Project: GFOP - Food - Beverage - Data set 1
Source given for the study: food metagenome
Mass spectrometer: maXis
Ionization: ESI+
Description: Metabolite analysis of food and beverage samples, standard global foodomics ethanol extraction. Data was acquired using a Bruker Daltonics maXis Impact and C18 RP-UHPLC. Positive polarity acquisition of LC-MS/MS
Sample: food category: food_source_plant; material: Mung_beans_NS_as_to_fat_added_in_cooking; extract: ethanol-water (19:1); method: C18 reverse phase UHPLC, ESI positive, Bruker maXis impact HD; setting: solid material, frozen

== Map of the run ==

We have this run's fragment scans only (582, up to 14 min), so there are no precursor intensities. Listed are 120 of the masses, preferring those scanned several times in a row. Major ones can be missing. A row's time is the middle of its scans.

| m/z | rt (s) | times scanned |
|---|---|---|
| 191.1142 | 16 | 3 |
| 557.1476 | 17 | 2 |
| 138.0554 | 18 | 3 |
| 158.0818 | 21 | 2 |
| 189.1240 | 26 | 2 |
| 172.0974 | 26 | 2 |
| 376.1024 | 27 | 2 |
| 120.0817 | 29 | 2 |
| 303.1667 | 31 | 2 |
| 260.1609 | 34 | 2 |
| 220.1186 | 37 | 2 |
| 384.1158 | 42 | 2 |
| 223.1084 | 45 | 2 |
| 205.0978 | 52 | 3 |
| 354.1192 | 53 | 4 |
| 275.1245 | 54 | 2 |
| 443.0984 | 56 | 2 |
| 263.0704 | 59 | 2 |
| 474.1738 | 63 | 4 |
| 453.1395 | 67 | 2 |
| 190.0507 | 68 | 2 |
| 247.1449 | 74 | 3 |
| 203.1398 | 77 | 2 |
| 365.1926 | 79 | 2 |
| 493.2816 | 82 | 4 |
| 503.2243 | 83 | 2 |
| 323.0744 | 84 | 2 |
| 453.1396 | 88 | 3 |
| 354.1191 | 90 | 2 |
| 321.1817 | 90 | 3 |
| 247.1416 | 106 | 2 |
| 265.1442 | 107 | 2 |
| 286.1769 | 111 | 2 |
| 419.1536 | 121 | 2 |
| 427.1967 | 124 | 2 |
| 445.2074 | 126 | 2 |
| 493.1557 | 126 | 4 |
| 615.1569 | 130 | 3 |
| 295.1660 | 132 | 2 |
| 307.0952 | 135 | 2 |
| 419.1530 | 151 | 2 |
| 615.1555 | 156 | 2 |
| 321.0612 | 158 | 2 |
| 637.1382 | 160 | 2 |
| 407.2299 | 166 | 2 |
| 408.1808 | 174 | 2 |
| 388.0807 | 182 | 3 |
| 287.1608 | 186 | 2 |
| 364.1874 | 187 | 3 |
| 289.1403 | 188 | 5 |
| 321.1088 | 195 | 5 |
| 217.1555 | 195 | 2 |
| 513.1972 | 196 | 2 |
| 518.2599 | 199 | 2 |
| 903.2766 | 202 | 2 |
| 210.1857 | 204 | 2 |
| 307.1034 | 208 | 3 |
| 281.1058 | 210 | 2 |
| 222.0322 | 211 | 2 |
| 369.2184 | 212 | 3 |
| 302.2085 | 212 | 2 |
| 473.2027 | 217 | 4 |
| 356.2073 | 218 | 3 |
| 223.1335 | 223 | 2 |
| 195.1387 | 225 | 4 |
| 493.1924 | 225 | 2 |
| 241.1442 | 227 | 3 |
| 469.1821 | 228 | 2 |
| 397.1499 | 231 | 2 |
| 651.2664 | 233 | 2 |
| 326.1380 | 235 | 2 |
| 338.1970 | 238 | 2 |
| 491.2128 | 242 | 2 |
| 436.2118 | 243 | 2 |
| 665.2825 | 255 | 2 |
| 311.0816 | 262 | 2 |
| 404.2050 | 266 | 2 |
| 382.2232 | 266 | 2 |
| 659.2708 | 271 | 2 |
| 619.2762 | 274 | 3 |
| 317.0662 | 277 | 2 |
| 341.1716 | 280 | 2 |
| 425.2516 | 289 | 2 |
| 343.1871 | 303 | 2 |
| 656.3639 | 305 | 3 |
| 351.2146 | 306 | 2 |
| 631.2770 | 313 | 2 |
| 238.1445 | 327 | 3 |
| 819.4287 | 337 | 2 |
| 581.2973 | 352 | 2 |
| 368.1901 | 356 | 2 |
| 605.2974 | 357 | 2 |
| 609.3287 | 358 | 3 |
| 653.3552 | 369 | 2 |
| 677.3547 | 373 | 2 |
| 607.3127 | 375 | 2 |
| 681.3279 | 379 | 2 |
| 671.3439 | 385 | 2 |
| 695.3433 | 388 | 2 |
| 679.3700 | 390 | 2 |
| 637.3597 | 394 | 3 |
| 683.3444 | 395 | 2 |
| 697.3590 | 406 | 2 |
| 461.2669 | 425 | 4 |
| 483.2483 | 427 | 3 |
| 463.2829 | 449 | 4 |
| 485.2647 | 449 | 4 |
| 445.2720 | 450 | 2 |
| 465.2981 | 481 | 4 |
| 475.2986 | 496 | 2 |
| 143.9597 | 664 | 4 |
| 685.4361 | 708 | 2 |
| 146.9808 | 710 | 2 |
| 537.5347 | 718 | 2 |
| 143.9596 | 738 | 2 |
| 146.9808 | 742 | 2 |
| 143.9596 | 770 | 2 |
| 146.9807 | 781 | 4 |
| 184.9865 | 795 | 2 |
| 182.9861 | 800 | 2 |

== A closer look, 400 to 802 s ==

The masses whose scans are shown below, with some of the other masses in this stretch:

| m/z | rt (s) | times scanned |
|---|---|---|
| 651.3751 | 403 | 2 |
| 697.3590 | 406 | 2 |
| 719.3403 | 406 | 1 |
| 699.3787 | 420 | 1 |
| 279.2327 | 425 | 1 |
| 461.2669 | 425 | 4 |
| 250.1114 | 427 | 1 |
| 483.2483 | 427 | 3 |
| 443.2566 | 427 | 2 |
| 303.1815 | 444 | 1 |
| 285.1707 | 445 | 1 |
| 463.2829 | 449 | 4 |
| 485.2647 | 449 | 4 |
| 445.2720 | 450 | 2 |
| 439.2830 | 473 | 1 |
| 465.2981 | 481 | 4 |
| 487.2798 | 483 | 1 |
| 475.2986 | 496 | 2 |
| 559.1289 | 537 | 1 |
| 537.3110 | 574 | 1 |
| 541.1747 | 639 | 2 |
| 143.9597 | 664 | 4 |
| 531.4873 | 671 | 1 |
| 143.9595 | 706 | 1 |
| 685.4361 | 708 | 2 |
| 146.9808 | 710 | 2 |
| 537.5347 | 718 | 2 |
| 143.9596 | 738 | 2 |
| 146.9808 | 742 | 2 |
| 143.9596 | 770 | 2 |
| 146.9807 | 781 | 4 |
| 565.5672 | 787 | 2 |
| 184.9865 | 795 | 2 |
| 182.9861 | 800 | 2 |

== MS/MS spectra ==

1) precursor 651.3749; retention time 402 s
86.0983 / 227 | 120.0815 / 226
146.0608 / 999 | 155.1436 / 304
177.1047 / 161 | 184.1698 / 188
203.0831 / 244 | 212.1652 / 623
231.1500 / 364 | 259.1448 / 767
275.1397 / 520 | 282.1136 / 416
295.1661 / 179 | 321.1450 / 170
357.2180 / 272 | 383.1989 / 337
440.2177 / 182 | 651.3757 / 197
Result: Fragments with one fitting formula: 120.0815 C8H10N+.

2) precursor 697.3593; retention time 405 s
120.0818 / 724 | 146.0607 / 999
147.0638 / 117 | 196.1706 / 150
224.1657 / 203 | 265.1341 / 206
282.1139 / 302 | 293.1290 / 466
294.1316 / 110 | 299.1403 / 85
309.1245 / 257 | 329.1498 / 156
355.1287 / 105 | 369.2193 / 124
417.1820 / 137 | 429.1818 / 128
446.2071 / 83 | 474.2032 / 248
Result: Tentative composition C40H49N4O7+. Estimated probability 0.65.
Peaks: 120.0818 C8H10N+; 146.0607 C9H8NO+; 196.1706 C12H22NO+; 224.1657 C13H22NO2+; 265.1341 C17H17N2O+; 282.1139 C17H16NO3+; 293.1290 C18H17N2O2+; 299.1403 C17H19N2O3+; 309.1245 C18H17N2O3+; 329.1498 C18H21N2O4+; 355.1287 C19H19N2O5+; 369.2193 C22H29N2O3+; 417.1820 C25H25N2O4+; 429.1818 C26H25N2O4+; 474.2032 C27H28N3O5+

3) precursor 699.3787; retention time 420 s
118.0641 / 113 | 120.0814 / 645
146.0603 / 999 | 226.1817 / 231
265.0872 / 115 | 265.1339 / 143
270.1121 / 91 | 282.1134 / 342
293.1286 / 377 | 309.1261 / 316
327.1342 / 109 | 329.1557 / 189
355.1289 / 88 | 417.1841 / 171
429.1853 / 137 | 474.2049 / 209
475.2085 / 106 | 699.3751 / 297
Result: Formula candidates: C43H50F3N2O3+, score 0.84. Top candidate: [M+H]+ of C43H49F3N2O3. Assuming C43H50F3N2O3+: assigned product ions: 474.2049 C30H27F3NO+, 417.1841 C28H24F3+, 327.1342 C16H18F3N2O2+, 309.1261 C18H17N2O3+, 282.1134 C17H16NO3+, 265.1339 C17H17N2O+, 265.0872 C17H13O3+, 226.1817 C13H24NO2+, 146.0603 C9H8NO+, 120.0814 C8H10N+.

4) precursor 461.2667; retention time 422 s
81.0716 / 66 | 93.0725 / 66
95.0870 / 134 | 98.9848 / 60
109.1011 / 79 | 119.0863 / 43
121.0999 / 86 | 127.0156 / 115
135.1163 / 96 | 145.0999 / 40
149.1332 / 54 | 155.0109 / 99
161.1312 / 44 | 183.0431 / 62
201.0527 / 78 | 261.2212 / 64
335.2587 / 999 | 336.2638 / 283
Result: Likely formula C23H41O7P ([M+H]+, ion C23H42O7P+). Estimated probability 1.00. Class: Glycerophospholipids.
Peaks: 98.9848 H4O4P+; 109.1011 C8H13+; 119.0863 C9H11+; 127.0156 C2H8O4P+; 149.1332 C11H17+; 155.0109 C3H8O5P+; 183.0431 C5H12O5P+; 201.0527 C5H14O6P+; 261.2212 C18H29O+; 335.2587 C21H35O3+
Chance of each structure for C23H41O7P [M+H]+: CCC=CCC=CCC=CCCCCCCCC(=O)OCC(O)COP(=O)(O)OCC: 0.44; CCC=CCC=CCC=CCCCCCCCC(=O)OC(CO)COP(=O)(O)OCC (in silico): 0.04; other: 0.52

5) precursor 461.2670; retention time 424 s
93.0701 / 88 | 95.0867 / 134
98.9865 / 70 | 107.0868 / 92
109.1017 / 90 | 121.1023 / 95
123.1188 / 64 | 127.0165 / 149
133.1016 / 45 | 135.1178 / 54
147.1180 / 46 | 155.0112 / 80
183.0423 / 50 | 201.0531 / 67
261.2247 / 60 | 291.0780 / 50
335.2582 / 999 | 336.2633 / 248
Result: Likely formula C23H41O7P ([M+H]+, ion C23H42O7P+). Estimated probability 0.99. Class: Glycerophospholipids.
Peaks: 93.0701 C7H9+; 95.0867 C7H11+; 107.0868 C8H11+; 109.1017 C8H13+; 121.1023 C9H13+; 127.0165 C2H8O4P+; 133.1016 C10H13+; 135.1178 C10H15+; 147.1180 C11H15+; 155.0112 C3H8O5P+; 183.0423 C5H12O5P+; 201.0531 C5H14O6P+; 335.2582 C21H35O3+
Chance of each structure for C23H41O7P [M+H]+: CCC=CCC=CCC=CCCCCCCCC(=O)OCC(O)COP(=O)(O)OCC: 0.44; CCC=CCC=CCC=CCCCCCCCC(=O)OC(CO)COP(=O)(O)OCC (in silico): 0.04; other: 0.52

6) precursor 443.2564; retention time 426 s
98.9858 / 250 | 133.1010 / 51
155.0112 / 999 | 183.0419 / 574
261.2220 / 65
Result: Comes out with scan 4, and the two masses fit one molecule, C23H41O7P, as [M+H]+ there and [M+H-H2O]+ here. That would make the ion C23H40O6P+.
Peaks: 133.1010 C10H13+; 155.0112 C3H8O5P+; 183.0419 C5H12O5P+; 261.2220 C18H29O+

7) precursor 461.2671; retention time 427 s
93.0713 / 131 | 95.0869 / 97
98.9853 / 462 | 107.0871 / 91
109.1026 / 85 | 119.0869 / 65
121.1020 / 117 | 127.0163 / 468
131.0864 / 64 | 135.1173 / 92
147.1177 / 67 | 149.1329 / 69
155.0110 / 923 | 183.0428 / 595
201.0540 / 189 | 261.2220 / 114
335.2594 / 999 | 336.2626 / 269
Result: Tentatively CCC=CCC=CCC=CCCCCCCCC(=O)OCC(O)COP(=O)(O)OCC or a related isomer (C23H41O7P, [M+H]+). Estimated probability 0.52. Class: Glycerophospholipids.
Peaks: 95.0869 C7H11+; 98.9853 H4O4P+; 109.1026 C8H13+; 119.0869 C9H11+; 121.1020 C9H13+; 127.0163 C2H8O4P+; 131.0864 C10H11+; 135.1173 C10H15+; 147.1177 C11H15+; 149.1329 C11H17+; 155.0110 C3H8O5P+; 183.0428 C5H12O5P+; 201.0540 C5H14O6P+; 261.2220 C18H29O+; 335.2594 C21H35O3+
Chance of each structure for C23H41O7P [M+H]+: CCC=CCC=CCC=CCCCCCCCC(=O)OCC(O)COP(=O)(O)OCC: 0.33; CCC=CCC=CCC=CCCCCCCCC(=O)OC(CO)COP(=O)(O)OCC (in silico): 0.04; other: 0.63

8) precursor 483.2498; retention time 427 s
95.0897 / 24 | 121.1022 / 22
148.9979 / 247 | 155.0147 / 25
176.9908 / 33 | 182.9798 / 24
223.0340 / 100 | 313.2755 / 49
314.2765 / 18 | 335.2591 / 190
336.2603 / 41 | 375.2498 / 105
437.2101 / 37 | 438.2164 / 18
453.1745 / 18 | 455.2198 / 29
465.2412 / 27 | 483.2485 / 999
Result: Appears at about the same time as scan 7, and together they fit one molecule, C23H41O7P, as [M+H]+ there and [M+Na]+ here. The ion is then C23H41NaO7P+.
Peaks: 121.1022 C9H13+; 148.9979 C2H7NaO4P+; 223.0340 C5H13NaO6P+; 313.2755 C19H37O3+; 437.2101 C21H35NaO6P+ (loss of C2H6O); 455.2198 C21H37NaO7P+ (loss of C2H4); 465.2412 C23H39NaO6P+ (loss of H2O); 483.2485 C23H41NaO7P+ (precursor)
Chance of each structure for C23H41O7P [M+Na]+: CCC=CCC=CCC=CCCCCCCCC(=O)OCC(O)COP(=O)(O)OCC: 0.49; other: 0.51

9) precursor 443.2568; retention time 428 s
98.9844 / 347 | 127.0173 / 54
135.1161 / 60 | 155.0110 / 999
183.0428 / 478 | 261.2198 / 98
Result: Comes out with scan 7, and the two masses fit one molecule, C23H41O7P, as [M+H]+ there and [M+H-H2O]+ here. So this ion is probably C23H40O6P+.
Peaks: 98.9844 H4O4P+; 155.0110 C3H8O5P+; 183.0428 C5H12O5P+

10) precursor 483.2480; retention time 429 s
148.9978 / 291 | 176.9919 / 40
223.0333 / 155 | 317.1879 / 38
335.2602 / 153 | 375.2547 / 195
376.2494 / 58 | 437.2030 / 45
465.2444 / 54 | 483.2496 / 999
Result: Elutes with scan 7, and the two masses fit one molecule, C23H41O7P, as [M+H]+ there and [M+Na]+ here. That would make the ion C23H41NaO7P+.
Peaks: 148.9978 C2H7NaO4P+; 335.2602 C21H35O3+; 375.2547 C23H35O4+; 483.2496 C23H41NaO7P+ (precursor)
Chance of each structure for C23H41O7P [M+Na]+: CCC=CCC=CCC=CCCCCCCCC(=O)OCC(O)COP(=O)(O)OCC: 0.49; other: 0.51

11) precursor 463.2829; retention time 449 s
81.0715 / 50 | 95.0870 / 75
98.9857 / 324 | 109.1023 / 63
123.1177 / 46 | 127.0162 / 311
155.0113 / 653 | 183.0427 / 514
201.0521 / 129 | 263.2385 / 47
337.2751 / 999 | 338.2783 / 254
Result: Tentatively CCCCCC=CCC=CCCCCCCCC(=O)OCC(O)COP(=O)(O)OCC or a related isomer (C23H43O7P, [M+H]+). Estimated probability 0.52. Class: Glycerophospholipids.
Peaks: 109.1023 C8H13+; 123.1177 C9H15+; 127.0162 C2H8O4P+; 155.0113 C3H8O5P+; 183.0427 C5H12O5P+; 201.0521 C5H14O6P+; 263.2385 C18H31O+; 337.2751 C21H37O3+
Chance of each structure for C23H43O7P [M+H]+: CCCCCC=CCC=CCCCCCCCC(=O)OCC(O)COP(=O)(O)OCC: 0.41; CCCCCC=CCC=CCCCCCCCC(=O)OC(CO)COP(=O)(O)OCC (in silico): 0.05; other: 0.54

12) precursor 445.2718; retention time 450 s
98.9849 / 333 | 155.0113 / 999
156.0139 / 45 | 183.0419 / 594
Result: Comes out with scan 11, and the two masses fit one molecule, C23H43O7P, as [M+H]+ there and [M+H-H2O]+ here. So this ion is probably C23H42O6P+.
Peaks: 98.9849 H4O4P+; 155.0113 C3H8O5P+; 183.0419 C5H12O5P+

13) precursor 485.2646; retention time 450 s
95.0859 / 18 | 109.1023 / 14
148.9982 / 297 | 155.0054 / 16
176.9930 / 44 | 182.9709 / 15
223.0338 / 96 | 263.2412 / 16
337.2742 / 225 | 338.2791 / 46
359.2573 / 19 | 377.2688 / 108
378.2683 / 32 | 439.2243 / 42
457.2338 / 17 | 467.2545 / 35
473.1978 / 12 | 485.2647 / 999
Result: Elutes with scan 11, and together they fit one molecule, C23H43O7P, as [M+H]+ there and [M+Na]+ here. Tentatively CCCCCC=CCC=CCCCCCCCC(=O)OCC(O)COP(=O)(O)OCC or a related isomer (C23H43O7P, [M+Na]+). Estimated probability 0.55. Class: Glycerophospholipids.
Peaks: 95.0859 C7H11+; 109.1023 C8H13+; 148.9982 C2H7NaO4P+; 176.9930 C3H7NaO5P+; 223.0338 C5H13NaO6P+; 359.2573 C21H36NaO3+; 439.2243 C21H37NaO6P+ (loss of C2H6O); 457.2338 C21H39NaO7P+ (loss of C2H4); 467.2545 C23H41NaO6P+ (loss of H2O); 485.2647 C23H43NaO7P+ (precursor)

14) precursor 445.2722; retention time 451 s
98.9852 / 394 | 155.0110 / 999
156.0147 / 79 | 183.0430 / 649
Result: Elutes with scan 11, and the two masses fit one molecule, C23H43O7P, as [M+H]+ there and [M+H-H2O]+ here. That would make the ion C23H42O6P+.
Peaks: 98.9852 H4O4P+; 155.0110 C3H8O5P+; 183.0430 C5H12O5P+

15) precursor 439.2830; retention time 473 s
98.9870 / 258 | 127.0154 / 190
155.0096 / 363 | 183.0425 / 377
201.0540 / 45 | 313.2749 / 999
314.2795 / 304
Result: Tentatively CCCCCCCCCCCCCCCC(=O)OCC(O)COP(=O)(O)OCC or a related isomer (C21H43O7P, [M+H]+). Estimated probability 0.69. Class: Glycerophospholipids.
Peaks: 127.0154 C2H8O4P+; 183.0425 C5H12O5P+; 201.0540 C5H14O6P+; 313.2749 C19H37O3+

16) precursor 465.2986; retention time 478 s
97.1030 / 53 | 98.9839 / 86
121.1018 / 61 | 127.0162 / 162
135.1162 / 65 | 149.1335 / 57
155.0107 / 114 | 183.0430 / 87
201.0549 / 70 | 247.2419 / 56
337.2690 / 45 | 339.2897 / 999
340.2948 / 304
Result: Likely formula C23H45O7P ([M+H]+, ion C23H46O7P+). Estimated probability 0.98. Class: Glycerophospholipids.
Peaks: 98.9839 H4O4P+; 121.1018 C9H13+; 127.0162 C2H8O4P+; 149.1335 C11H17+; 155.0107 C3H8O5P+; 183.0430 C5H12O5P+; 247.2419 C18H31+; 339.2897 C21H39O3+
Chance of each structure for C23H45O7P [M+H]+: CCCCCCCCC=CCCCCCCCC(=O)OCC(O)COP(=O)(O)OCC: 0.48; CCCCCCCCC=CCCCCCCCC(=O)OCC(O)COP(=O)(OC)OC: 0.19; other: 0.33

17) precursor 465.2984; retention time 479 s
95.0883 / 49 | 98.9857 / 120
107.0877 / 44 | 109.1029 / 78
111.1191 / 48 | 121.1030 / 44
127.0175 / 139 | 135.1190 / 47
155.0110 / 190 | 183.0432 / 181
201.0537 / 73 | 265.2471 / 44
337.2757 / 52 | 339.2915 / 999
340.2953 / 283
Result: Likely formula C23H45O7P ([M+H]+, ion C23H46O7P+). Estimated probability 0.98. Class: Glycerophospholipids.
Peaks: 155.0110 C3H8O5P+; 183.0432 C5H12O5P+; 201.0537 C5H14O6P+; 337.2757 C21H37O3+; 339.2915 C21H39O3+
Chance of each structure for C23H45O7P [M+H]+: CCCCCCCCC=CCCCCCCCC(=O)OCC(O)COP(=O)(O)OCC: 0.48; CCCCCCCCC=CCCCCCCCC(=O)OCC(O)COP(=O)(OC)OC: 0.19; other: 0.33

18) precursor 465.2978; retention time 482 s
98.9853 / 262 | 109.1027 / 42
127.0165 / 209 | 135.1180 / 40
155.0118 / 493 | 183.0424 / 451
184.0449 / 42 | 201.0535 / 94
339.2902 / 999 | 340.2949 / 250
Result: Likely formula C23H45O7P ([M+H]+, ion C23H46O7P+). Estimated probability 0.97. Class: Glycerophospholipids.
Peaks: 98.9853 H4O4P+; 127.0165 C2H8O4P+; 135.1180 C10H15+; 155.0118 C3H8O5P+; 183.0424 C5H12O5P+; 201.0535 C5H14O6P+; 339.2902 C21H39O3+
Chance of each structure for C23H45O7P [M+H]+: CCCCCCCCC=CCCCCCCCC(=O)OCC(O)COP(=O)(O)OCC: 0.48; CCCCCCCCC=CCCCCCCCC(=O)OCC(O)COP(=O)(OC)OC: 0.19; other: 0.33

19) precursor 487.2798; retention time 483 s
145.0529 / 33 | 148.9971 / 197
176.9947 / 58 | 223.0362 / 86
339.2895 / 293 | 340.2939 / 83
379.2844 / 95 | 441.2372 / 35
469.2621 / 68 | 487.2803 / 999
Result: Comes out with scan 16, and together they fit one molecule, C23H45O7P, as [M+H]+ there and [M+Na]+ here. That would make the ion C23H45NaO7P+.
Peaks: 148.9971 C2H7NaO4P+; 441.2372 C21H39NaO6P+ (loss of C2H6O); 487.2803 C23H45NaO7P+ (precursor)
Chance of each structure for C23H45O7P [M+Na]+: CCCCCCCCC=CCCCCCCCC(=O)OCC(O)COP(=O)(O)OCC: 0.45; CCCCCCCCC=CCCCCCCCC(=O)OCC(O)COP(=O)(OC)OC: 0.25; other: 0.30

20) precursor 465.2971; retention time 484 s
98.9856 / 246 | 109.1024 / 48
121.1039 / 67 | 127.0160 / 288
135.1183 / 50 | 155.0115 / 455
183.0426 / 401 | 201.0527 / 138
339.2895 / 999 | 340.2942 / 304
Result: Likely formula C23H45O7P ([M+H]+, ion C23H46O7P+). Estimated probability 0.97.
Peaks: 98.9856 H4O4P+; 109.1024 C8H13+; 127.0160 C2H8O4P+; 135.1183 C10H15+; 155.0115 C3H8O5P+; 183.0426 C5H12O5P+; 201.0527 C5H14O6P+; 339.2895 C21H39O3+
Chance of each structure for C23H45O7P [M+H]+: CCCCCCCCC=CCCCCCCCC(=O)OCC(O)COP(=O)(O)OCC: 0.48; CCCCCCCCC=CCCCCCCCC(=O)OCC(O)COP(=O)(OC)OC: 0.19; other: 0.33

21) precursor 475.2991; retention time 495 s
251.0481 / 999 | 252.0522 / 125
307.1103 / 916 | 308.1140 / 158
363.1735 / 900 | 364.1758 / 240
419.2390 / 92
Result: Likely formula C28H43O4P ([M+H]+, ion C28H44O4P+). Estimated probability 0.90. Class: Organic phosphoric acids and derivatives.
Peaks: 251.0481 C12H12O4P+; 307.1103 C16H20O4P+; 363.1735 C20H28O4P+; 419.2390 C24H36O4P+ (loss of C4H8)

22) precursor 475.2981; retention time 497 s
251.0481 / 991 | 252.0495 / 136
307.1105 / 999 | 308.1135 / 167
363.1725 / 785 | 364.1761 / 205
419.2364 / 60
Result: Likely formula C28H43O4P ([M+H]+, ion C28H44O4P+). Estimated probability 0.90.
Peaks: 251.0481 C12H12O4P+; 307.1105 C16H20O4P+; 363.1725 C20H28O4P+; 419.2364 C24H36O4P+ (loss of C4H8)

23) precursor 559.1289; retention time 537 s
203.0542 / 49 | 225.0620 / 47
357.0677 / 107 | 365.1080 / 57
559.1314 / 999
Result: Likely siloxane background ion. This scan alone may not settle the call. Estimated probability 0.91.

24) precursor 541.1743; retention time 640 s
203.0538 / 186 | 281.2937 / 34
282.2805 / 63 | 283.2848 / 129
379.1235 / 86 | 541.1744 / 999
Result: Likely formula C19H34O16 ([M+Na]+, ion C19H34NaO16+). Estimated probability 0.72. Class: Organooxygen compounds.
Peaks: 203.0538 C6H12NaO6+; 379.1235 C13H24NaO11+; 541.1744 C19H34NaO16+ (precursor)
Chance of each structure for C19H34O16 [M+Na]+: COC1OC(COC2OC(CO)C(O)C(O)C2O)C(O)C(OC2OC(CO)C(O)C(O)C2O)C1O: 0.26; COC1OC(CO)C(OC2OC(CO)C(O)C(O)C2O)C(O)C1OC1OC(CO)C(O)C(O)C1O: 0.08; COC1OC(CO)C(O)C(OC2OC(CO)C(O)C(O)C2O)C1OC1OC(CO)C(O)C(O)C1O: 0.06; Ciceritol, COC1C(O)C(O)C(O)C(OC2OC(COC3OC(CO)C(O)C(O)C3O)C(O)C(O)C2O)C1O: 0.03; other: 0.57

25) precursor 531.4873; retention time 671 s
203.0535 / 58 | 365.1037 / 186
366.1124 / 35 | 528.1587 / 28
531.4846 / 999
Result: Composition C32H64N2NaO2+; not identified further. Another ion of the same compound would help confirm this.

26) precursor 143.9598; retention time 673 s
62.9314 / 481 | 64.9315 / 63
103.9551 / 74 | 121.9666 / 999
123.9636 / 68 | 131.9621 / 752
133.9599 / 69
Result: Likely inorganic or metal-containing ion. Estimated probability 0.80.

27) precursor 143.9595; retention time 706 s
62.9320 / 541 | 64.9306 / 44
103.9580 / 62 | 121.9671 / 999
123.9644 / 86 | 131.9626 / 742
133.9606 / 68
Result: Likely inorganic or metal-containing ion. Estimated probability 0.80.

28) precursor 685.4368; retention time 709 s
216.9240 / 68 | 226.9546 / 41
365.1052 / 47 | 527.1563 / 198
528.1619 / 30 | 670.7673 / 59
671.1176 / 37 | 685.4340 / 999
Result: Tentative composition C42H63NaO4P+. Another ion of the same compound would help confirm this.

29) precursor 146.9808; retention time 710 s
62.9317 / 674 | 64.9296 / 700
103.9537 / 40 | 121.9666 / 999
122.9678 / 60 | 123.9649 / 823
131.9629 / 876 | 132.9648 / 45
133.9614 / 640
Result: Likely inorganic or metal-containing ion. Estimated probability 0.80.

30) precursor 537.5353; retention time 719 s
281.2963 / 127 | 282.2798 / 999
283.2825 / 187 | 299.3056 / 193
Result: Tentatively N-[2-(hexadecanoylamino)ethyl]hexadecanamide, CCCCCCCCCCCCCCCC(=O)NCCNC(=O)CCCCCCCCCCCCCCC or a related isomer (C34H68N2O2, [M+H]+). Estimated probability 0.68. Class: Fatty Acyls.
Peaks: 281.2963 C18H37N2+; 282.2798 C18H36NO+; 299.3056 C18H39N2O+

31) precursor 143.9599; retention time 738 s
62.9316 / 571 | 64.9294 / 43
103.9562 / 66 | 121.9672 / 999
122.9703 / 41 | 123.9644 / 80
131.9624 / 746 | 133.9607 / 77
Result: Likely inorganic or metal-containing ion. Estimated probability 0.80.

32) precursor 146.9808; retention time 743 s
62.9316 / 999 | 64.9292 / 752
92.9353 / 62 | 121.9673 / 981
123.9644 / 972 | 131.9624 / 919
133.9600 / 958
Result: Likely inorganic or metal-containing ion. Estimated probability 0.80.

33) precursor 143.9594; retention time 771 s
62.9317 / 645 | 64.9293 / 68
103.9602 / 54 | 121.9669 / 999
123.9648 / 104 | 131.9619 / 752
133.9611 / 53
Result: Likely inorganic or metal-containing ion. Estimated probability 0.80.

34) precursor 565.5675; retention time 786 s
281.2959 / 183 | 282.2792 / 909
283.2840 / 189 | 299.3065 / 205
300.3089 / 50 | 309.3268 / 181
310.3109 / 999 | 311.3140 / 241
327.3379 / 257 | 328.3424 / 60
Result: Tentatively N-[2-(hexadecanoylamino)ethyl]octadecanamide, CCCCCCCCCCCCCCCCCC(=O)NCCNC(=O)CCCCCCCCCCCCCCC or a related isomer (C36H72N2O2, [M+H]+). Estimated probability 0.64. Class: Fatty Acyls.
Peaks: 281.2959 C18H37N2+; 282.2792 C18H36NO+; 299.3065 C18H39N2O+; 309.3268 C20H41N2+; 310.3109 C20H40NO+; 327.3379 C20H43N2O+

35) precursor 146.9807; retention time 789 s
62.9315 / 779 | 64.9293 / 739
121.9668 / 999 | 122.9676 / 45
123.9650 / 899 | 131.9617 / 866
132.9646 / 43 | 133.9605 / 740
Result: Likely inorganic or metal-containing ion. Estimated probability 0.80.

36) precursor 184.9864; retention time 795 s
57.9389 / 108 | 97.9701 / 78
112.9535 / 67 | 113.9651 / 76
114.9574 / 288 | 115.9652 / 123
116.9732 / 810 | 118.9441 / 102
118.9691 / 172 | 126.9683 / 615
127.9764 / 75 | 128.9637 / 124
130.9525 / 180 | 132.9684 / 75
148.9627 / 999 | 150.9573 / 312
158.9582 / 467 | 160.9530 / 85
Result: Likely inorganic or metal-containing ion. Estimated probability 0.80.

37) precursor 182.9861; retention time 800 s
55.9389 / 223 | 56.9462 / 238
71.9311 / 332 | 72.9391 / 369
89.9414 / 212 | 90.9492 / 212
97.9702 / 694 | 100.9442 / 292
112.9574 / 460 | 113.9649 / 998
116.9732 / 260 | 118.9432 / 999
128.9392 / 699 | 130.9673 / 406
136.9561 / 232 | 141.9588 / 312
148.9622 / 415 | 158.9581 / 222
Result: Likely inorganic or metal-containing ion. Estimated probability 0.80.

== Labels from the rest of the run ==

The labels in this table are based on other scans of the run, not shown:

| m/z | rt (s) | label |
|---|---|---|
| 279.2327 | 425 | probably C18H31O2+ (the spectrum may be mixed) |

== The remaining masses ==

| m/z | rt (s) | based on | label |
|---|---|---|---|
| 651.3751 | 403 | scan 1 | unassigned |
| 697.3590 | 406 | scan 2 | tentatively C40H49N4O7+ |
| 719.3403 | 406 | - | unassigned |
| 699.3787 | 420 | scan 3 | unassigned |
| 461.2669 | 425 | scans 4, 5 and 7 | tentatively CCC=CCC=CCC=CCCCCCCCC(=O)OCC(O)COP(=O)(O)OCC or an isomer, C23H41O7P [M+H]+ |
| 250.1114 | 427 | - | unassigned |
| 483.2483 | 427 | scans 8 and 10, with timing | probably [M+Na]+ of the molecule that gives 461.2669 (tentatively CCC=CCC=CCC=CCCCCCCCC(=O)OCC(O)COP(=O)(O)OCC or an isomer) |
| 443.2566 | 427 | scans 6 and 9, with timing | probably [M+H-H2O]+ of the molecule that gives 461.2669 (tentatively CCC=CCC=CCC=CCCCCCCCC(=O)OCC(O)COP(=O)(O)OCC or an isomer) |
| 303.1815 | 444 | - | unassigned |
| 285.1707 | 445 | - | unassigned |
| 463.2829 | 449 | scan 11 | tentatively CCCCCC=CCC=CCCCCCCCC(=O)OCC(O)COP(=O)(O)OCC or an isomer, C23H43O7P [M+H]+ |
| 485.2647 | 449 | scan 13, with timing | probably [M+Na]+ of the molecule that gives 463.2829 (tentatively CCCCCC=CCC=CCCCCCCCC(=O)OCC(O)COP(=O)(O)OCC or an isomer) |
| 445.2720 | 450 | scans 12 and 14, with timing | probably [M+H-H2O]+ of the molecule that gives 463.2829 (tentatively CCCCCC=CCC=CCCCCCCCC(=O)OCC(O)COP(=O)(O)OCC or an isomer) |
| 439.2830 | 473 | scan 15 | tentatively CCCCCCCCCCCCCCCC(=O)OCC(O)COP(=O)(O)OCC or an isomer, C21H43O7P [M+H]+ |
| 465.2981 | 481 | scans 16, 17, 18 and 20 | probably C23H45O7P [M+H]+ |
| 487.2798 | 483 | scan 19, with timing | probably [M+Na]+ of the molecule that gives 465.2981 (C23H45O7P) |
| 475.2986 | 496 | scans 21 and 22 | probably C28H43O4P [M+H]+ |
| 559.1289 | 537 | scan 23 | probably a siloxane background ion |
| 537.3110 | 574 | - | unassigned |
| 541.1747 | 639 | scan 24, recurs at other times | probably C19H34O16 [M+Na]+ (perhaps background, or a peak's tail) |
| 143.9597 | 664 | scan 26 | probably an inorganic or metal-containing ion |
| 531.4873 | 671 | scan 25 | probably C32H64N2NaO2+ |
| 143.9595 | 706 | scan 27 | probably an inorganic or metal-containing ion |
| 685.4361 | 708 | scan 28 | tentatively C42H63NaO4P+ |
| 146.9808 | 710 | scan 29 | probably an inorganic or metal-containing ion |
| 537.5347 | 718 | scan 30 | tentatively N-[2-(hexadecanoylamino)ethyl]hexadecanamide or an isomer, C34H68N2O2 [M+H]+, usually a lab contaminant |
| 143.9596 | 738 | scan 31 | probably an inorganic or metal-containing ion |
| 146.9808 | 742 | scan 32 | probably an inorganic or metal-containing ion |
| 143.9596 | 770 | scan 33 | probably an inorganic or metal-containing ion |
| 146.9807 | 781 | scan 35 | probably an inorganic or metal-containing ion |
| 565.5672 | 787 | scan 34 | tentatively N-[2-(hexadecanoylamino)ethyl]octadecanamide or an isomer, C36H72N2O2 [M+H]+, usually a lab contaminant |
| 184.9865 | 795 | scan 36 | probably an inorganic or metal-containing ion |
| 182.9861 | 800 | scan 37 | probably an inorganic or metal-containing ion |

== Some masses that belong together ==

- At 425 s, 3 masses probably come from one molecule, tentatively CCC=CCC=CCC=CCCCCCCCC(=O)OCC(O)COP(=O)(O)OCC or an isomer (C23H41O7P): 461.2669 [M+H]+, 483.2483 [M+Na]+ and 443.2566 [M+H-H2O]+.
- At 449 s, 3 masses probably come from one molecule, tentatively CCCCCC=CCC=CCCCCCCCC(=O)OCC(O)COP(=O)(O)OCC or an isomer (C23H43O7P): 463.2829 [M+H]+, 485.2647 [M+Na]+ and 445.2720 [M+H-H2O]+.
- At 481 s, 2 masses probably come from one molecule, C23H45O7P: 465.2981 [M+H]+ and 487.2798 [M+Na]+.